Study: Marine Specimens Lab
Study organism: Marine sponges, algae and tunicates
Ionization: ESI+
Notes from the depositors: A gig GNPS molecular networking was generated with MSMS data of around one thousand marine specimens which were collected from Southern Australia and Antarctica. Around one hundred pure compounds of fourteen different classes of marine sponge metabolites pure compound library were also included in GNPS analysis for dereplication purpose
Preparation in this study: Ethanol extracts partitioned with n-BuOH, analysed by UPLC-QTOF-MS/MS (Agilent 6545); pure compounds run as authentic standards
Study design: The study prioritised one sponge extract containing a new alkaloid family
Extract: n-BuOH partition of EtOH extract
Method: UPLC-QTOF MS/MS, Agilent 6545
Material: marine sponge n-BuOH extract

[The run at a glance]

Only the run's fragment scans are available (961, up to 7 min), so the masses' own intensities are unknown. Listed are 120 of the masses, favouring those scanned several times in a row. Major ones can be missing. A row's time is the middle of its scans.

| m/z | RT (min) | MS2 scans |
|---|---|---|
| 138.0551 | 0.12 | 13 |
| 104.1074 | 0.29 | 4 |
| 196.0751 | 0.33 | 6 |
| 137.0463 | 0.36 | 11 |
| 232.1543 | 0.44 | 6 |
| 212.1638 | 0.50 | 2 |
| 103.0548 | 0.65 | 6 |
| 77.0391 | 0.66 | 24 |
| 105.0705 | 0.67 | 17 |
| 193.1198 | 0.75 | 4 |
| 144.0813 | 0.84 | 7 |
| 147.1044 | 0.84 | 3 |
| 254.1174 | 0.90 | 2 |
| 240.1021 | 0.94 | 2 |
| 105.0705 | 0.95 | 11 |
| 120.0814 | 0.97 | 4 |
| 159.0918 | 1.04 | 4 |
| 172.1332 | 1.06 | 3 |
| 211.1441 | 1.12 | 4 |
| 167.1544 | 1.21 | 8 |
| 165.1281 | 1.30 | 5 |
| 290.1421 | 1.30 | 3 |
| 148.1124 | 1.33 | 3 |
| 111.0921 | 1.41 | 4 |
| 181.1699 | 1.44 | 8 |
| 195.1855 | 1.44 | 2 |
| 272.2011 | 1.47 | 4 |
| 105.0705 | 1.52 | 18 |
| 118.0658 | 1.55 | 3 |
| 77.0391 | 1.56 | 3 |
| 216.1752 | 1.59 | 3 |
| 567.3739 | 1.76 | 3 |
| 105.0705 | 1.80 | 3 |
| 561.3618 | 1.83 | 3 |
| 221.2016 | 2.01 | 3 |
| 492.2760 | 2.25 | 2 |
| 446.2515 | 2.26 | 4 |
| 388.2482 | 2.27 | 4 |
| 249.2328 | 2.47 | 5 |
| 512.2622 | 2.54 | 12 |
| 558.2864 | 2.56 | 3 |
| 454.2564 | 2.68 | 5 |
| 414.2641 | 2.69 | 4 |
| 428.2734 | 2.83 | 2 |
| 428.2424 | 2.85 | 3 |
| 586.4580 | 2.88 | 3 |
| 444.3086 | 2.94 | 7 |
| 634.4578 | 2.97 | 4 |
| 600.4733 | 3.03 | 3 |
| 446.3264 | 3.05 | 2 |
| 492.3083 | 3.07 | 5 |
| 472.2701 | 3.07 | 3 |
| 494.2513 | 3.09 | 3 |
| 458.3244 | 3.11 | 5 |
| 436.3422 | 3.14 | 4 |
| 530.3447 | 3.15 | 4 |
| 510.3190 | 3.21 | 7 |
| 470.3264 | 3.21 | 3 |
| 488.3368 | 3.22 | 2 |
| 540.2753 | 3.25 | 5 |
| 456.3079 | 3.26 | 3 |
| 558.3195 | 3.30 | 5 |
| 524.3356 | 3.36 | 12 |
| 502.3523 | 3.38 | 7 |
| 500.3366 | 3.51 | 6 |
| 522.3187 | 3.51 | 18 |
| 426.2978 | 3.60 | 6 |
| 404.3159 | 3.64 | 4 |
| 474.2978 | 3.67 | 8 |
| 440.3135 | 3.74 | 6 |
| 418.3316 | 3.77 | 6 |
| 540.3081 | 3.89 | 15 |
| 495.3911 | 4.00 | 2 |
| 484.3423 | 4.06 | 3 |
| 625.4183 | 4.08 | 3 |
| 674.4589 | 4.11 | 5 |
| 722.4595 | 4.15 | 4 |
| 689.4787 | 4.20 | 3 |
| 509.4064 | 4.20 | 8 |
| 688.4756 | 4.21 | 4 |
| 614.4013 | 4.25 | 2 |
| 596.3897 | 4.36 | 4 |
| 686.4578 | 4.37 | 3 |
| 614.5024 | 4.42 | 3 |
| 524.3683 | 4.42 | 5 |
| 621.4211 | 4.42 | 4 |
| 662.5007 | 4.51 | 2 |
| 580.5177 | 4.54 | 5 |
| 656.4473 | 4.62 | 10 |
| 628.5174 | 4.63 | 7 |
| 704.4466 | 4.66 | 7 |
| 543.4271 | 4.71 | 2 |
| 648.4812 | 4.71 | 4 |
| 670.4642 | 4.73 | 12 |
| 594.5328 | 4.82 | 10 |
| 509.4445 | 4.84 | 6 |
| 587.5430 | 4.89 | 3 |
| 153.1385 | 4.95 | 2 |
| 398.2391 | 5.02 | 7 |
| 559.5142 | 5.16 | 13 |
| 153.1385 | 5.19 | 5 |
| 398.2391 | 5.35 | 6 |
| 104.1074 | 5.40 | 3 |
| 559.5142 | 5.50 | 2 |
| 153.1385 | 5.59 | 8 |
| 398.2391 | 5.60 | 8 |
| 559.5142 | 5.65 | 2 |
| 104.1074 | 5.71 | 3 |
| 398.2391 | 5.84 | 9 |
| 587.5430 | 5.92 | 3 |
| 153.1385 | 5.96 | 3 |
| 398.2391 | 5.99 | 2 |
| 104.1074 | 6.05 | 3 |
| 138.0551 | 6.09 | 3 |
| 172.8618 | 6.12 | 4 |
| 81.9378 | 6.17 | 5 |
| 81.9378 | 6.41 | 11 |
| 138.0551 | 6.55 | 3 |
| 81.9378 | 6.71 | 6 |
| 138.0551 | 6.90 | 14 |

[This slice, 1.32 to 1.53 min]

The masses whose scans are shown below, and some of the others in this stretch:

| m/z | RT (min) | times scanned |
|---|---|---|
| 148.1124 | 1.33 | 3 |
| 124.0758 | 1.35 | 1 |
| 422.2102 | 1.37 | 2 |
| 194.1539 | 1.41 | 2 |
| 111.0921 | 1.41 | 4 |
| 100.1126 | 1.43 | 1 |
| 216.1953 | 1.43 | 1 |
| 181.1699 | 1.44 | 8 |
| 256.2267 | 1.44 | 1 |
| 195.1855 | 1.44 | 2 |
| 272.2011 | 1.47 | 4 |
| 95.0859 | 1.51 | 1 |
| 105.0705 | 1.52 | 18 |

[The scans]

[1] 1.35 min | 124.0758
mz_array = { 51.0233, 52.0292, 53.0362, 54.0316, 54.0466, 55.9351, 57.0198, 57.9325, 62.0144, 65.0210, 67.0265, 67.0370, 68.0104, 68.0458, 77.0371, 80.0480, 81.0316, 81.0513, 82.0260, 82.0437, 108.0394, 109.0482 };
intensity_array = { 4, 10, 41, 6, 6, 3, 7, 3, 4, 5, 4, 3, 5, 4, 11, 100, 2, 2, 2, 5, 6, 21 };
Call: Tentative composition C7H10NO+. May be an in-source fragment.
Assigned peaks: 51.0233 = C4H3+; 77.0371 = C6H5+; 80.0480 = C5H6N+

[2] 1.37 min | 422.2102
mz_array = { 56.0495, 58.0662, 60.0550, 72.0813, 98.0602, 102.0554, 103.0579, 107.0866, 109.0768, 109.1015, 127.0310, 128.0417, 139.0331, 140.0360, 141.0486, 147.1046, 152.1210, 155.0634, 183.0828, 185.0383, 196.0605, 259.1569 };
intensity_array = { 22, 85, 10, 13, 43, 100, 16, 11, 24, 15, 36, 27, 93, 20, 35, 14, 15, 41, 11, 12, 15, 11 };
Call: Formula candidates: C21H32N3O4S+ 0.15. Low-mass fragments fit 109.1015 C8H13+, 109.0768 C6H9N2+, 107.0866 C8H11+, 102.0554 C4H8NO2+, 72.0813 C4H10N+, 58.0662 C3H8N+, 56.0495 C3H6N+.

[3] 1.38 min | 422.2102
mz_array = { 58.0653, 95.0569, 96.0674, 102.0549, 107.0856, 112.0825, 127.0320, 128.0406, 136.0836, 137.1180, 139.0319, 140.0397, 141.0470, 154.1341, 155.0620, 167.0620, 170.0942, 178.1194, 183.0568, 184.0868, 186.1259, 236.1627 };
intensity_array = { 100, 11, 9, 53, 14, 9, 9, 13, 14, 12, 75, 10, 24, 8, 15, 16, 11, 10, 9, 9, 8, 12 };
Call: Low-mass fragments fit 107.0856 C8H11+, 102.0549 C4H8NO2+, 58.0653 C3H8N+.

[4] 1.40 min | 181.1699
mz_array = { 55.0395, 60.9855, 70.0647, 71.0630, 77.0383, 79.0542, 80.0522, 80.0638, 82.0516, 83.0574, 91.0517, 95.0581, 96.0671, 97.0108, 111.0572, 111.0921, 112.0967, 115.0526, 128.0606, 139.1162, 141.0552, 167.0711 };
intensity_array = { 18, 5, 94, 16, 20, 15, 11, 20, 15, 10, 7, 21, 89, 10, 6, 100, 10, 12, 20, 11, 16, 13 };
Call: Likely formula C11H20N2 ([M+H]+, ion C11H21N2+).
Assigned peaks: 70.0647 = C4H8N+; 77.0383 = C6H5+; 79.0542 = C6H7+; 111.0921 = C6H11N2+

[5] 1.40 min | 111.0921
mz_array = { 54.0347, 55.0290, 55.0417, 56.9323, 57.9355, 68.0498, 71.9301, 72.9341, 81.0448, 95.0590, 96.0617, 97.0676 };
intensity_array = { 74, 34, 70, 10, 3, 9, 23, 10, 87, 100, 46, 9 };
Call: Ion formula C6H11N2+; adduct and structure open.
Assigned peaks: 54.0347 = C3H4N+; 55.0290 = C2H3N2+; 68.0498 = C4H6N+; 81.0448 = C4H5N2+; 95.0590 = C5H7N2+

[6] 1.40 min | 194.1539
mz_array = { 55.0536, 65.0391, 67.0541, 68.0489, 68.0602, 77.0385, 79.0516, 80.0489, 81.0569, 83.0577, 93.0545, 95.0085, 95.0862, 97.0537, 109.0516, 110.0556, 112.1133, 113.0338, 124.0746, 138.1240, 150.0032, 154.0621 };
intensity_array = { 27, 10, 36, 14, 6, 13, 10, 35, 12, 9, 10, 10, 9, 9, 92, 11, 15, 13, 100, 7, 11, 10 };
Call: Likely formula C12H19NO ([M+H]+, ion C12H20NO+).
Ranked candidates for C12H19NO [M+H]+: 4-methoxy-N-pentan-2-ylaniline, CCCC(C)Nc1ccc(OC)cc1: 0.07; 4-methoxy-N-pentylaniline, CCCCCNc1ccc(OC)cc1: 0.05; other: 0.88
Assigned peaks: 55.0536 = C4H7+; 65.0391 = C5H5+; 67.0541 = C5H7+; 68.0489 = C4H6N+; 77.0385 = C6H5+; 80.0489 = C5H6N+; 95.0862 = C7H11+; 112.1133 = C7H14N+; 124.0746 = C7H10NO+

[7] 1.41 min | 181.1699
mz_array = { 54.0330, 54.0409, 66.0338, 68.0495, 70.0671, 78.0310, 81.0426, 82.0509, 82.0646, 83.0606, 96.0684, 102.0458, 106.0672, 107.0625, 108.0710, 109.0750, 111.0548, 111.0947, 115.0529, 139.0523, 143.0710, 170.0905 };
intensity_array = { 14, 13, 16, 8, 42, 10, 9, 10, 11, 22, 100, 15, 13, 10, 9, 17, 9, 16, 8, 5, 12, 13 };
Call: Tentative composition C11H21N2+.
Assigned peaks: 54.0330 = C3H4N+; 66.0338 = C4H4N+; 68.0495 = C4H6N+; 82.0646 = C5H8N+; 83.0606 = C4H7N2+; 109.0750 = C6H9N2+

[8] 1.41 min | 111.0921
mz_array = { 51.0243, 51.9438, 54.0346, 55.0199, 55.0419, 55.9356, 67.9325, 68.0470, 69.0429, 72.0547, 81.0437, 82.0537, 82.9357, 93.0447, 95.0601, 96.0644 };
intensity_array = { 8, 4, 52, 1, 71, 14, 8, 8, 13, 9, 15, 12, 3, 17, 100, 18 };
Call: Ion formula C6H11N2+; adduct and structure open.
Assigned peaks: 51.0243 = C4H3+; 54.0346 = C3H4N+; 81.0437 = C4H5N2+; 95.0601 = C5H7N2+

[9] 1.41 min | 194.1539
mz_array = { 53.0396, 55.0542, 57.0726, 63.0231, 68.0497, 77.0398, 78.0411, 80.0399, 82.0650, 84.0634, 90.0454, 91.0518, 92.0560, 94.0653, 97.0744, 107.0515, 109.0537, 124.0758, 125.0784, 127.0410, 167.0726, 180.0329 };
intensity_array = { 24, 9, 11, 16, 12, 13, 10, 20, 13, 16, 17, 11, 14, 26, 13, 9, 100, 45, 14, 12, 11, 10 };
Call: Likely formula C12H19NO ([M+H]+, ion C12H20NO+).

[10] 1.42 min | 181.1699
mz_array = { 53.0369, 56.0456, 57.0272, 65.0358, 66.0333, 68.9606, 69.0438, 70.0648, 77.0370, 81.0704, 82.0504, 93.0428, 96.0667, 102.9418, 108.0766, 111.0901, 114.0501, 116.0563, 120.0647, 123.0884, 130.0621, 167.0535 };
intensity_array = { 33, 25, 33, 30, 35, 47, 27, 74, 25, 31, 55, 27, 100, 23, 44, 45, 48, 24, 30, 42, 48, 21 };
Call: Tentative composition C11H21N2+. This scan alone may not settle the call. Much of the strong signal is not assigned to this ion.

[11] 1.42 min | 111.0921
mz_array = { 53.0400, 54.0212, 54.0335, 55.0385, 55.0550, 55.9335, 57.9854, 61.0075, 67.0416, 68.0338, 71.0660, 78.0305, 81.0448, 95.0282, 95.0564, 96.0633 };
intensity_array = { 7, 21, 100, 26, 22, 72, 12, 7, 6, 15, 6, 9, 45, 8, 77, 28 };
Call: Tentative composition C6H11N2+. May be an in-source fragment. Much of the strong signal is not assigned to this ion.

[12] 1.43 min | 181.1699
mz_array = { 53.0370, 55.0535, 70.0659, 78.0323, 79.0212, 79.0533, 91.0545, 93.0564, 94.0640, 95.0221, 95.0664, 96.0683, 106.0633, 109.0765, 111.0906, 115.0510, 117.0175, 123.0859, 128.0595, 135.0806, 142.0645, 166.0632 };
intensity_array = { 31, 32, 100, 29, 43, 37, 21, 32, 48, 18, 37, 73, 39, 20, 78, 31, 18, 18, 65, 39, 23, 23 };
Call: Likely formula C11H20N2 ([M+H]+, ion C11H21N2+).
Assigned peaks: 53.0370 = C4H5+; 55.0535 = C4H7+; 70.0659 = C4H8N+; 78.0323 = C5H4N+; 79.0533 = C6H7+; 91.0545 = C7H7+; 94.0640 = C6H8N+; 109.0765 = C6H9N2+; 111.0906 = C6H11N2+

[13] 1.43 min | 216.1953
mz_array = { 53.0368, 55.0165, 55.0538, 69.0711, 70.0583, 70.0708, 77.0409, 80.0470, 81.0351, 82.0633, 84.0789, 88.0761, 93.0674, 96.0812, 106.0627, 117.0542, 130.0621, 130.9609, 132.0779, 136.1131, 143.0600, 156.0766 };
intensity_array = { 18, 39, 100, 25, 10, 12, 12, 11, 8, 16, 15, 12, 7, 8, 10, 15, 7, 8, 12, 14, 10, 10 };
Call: Likely formula C12H25NO2 ([M+H]+, ion C12H26NO2+).
Assigned peaks: 55.0165 = C3H3O+; 55.0538 = C4H7+; 69.0711 = C5H9+; 88.0761 = C4H10NO+; 96.0812 = C6H10N+; 136.1131 = C9H14N+

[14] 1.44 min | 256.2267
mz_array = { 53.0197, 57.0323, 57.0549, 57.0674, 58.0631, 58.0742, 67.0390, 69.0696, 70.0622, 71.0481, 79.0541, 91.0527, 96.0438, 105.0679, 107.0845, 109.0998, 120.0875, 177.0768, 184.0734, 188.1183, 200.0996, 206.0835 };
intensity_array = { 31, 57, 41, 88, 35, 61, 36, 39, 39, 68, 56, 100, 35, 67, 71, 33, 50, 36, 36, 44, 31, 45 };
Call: Low-mass fragments fit 69.0696 C5H9+, 57.0323 C3H5O+.

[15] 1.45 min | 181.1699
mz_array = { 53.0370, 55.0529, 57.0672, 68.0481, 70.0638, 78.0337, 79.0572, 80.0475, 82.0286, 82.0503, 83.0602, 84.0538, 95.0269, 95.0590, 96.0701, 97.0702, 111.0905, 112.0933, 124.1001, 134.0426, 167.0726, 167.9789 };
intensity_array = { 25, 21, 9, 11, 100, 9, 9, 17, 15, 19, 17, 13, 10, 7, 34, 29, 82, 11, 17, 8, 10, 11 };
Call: Likely formula C11H20N2 ([M+H]+, ion C11H21N2+).
Assigned peaks: 53.0370 = C4H5+; 55.0529 = C4H7+; 68.0481 = C4H6N+; 70.0638 = C4H8N+; 78.0337 = C5H4N+; 83.0602 = C4H7N2+; 95.0590 = C5H7N2+; 111.0905 = C6H11N2+

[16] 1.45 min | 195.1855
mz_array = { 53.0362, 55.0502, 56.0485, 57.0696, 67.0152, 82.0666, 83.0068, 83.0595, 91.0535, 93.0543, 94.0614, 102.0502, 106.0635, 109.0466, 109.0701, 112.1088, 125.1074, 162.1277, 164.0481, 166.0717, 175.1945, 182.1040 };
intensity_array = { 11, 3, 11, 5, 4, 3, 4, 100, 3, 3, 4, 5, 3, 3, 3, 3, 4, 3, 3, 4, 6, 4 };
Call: Tentative composition C12H23N2+.
Assigned peaks: 56.0485 = C3H6N+; 57.0696 = C4H9+; 83.0595 = C4H7N2+

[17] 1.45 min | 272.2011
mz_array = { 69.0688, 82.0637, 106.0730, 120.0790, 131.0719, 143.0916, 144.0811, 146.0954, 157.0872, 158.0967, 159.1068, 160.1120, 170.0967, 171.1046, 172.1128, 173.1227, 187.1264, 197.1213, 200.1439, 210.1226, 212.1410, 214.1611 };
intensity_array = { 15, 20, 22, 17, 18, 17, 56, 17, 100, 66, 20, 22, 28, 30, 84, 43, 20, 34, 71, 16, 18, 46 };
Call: Tentative composition C18H26NO+. This scan alone may not settle the call.
Assigned peaks: 69.0688 = C5H9+; 82.0637 = C5H8N+; 144.0811 = C10H10N+; 146.0954 = C10H12N+; 158.0967 = C11H12N+; 160.1120 = C11H14N+; 170.0967 = C12H12N+; 172.1128 = C12H14N+; 200.1439 = C14H18N+

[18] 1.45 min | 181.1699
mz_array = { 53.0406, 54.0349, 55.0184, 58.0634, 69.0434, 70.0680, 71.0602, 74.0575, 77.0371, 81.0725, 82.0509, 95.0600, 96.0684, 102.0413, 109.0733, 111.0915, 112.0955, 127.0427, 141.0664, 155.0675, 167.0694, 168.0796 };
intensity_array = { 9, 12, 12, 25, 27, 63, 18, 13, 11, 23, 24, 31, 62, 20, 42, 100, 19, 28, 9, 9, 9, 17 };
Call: Likely formula C11H20N2 ([M+H]+, ion C11H21N2+). Much of the strong signal is not assigned to this ion.

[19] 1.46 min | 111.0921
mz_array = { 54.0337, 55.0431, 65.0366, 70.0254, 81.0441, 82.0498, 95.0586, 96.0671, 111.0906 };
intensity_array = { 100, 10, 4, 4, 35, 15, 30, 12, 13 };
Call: Ion formula C6H11N2+; adduct and structure open.
Assigned peaks: 54.0337 = C3H4N+; 81.0441 = C4H5N2+; 111.0906 = precursor

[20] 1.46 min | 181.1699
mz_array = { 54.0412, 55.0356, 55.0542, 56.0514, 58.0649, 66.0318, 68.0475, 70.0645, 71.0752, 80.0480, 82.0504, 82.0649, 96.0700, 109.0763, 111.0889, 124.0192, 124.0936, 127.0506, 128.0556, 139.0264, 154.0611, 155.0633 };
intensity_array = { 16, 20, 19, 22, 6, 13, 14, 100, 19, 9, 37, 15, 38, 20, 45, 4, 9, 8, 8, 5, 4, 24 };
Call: Tentative composition C11H21N2+. Much of the strong signal is not assigned to this ion.

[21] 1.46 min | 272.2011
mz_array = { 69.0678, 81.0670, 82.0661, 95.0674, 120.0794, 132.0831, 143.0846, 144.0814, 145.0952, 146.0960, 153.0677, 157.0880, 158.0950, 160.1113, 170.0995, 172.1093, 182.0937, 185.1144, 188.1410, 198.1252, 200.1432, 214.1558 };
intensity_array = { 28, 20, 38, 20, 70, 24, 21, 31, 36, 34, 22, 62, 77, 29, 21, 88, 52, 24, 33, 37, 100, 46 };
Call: Ion formula C18H26NO+; adduct and structure open. This scan alone may not settle the call. Much of the strong signal is not assigned to this ion.

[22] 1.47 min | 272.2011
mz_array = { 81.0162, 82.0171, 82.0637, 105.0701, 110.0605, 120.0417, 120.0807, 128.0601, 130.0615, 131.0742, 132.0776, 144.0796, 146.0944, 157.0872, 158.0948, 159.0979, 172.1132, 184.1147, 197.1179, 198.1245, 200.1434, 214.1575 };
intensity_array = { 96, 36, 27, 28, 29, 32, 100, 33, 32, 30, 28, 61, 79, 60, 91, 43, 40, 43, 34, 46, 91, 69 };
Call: Tentative composition C18H26NO+. Much of the strong signal is not assigned to this ion.

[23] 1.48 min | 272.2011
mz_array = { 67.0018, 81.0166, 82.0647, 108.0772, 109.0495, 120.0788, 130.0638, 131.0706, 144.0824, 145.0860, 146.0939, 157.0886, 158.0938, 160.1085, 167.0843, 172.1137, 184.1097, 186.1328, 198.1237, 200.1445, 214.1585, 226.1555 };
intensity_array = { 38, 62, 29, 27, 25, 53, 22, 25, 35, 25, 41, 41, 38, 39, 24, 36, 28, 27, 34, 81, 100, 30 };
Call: Tentative composition C18H26NO+. This scan alone may not settle the call. Much of the strong signal is not assigned to this ion.

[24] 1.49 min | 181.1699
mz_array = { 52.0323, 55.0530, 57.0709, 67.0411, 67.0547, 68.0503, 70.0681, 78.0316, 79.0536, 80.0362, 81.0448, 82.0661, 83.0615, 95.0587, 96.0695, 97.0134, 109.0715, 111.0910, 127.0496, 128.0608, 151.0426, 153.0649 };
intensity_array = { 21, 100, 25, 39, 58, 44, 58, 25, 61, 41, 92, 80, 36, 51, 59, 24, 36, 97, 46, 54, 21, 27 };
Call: Tentative composition C11H21N2+.
Assigned peaks: 55.0530 = C4H7+; 57.0709 = C4H9+; 67.0547 = C5H7+; 68.0503 = C4H6N+; 79.0536 = C6H7+; 81.0448 = C4H5N2+; 82.0661 = C5H8N+; 83.0615 = C4H7N2+; 111.0910 = C6H11N2+

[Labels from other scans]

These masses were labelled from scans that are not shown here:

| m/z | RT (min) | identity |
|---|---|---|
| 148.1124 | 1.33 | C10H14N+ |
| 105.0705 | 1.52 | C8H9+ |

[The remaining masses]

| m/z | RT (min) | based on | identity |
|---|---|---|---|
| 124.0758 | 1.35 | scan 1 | tentatively C7H10NO+ |
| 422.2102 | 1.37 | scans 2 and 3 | no label |
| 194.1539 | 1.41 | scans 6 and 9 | probably C12H19NO [M+H]+ |
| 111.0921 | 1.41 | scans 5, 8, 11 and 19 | C6H11N2+ |
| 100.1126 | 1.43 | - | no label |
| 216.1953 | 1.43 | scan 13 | probably C12H25NO2 [M+H]+ |
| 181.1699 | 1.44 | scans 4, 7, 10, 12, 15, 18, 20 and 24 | probably C11H20N2 [M+H]+ |
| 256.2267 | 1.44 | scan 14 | no label |
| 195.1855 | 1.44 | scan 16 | tentatively C12H23N2+ |
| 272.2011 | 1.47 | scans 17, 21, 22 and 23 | tentatively C18H26NO+ |
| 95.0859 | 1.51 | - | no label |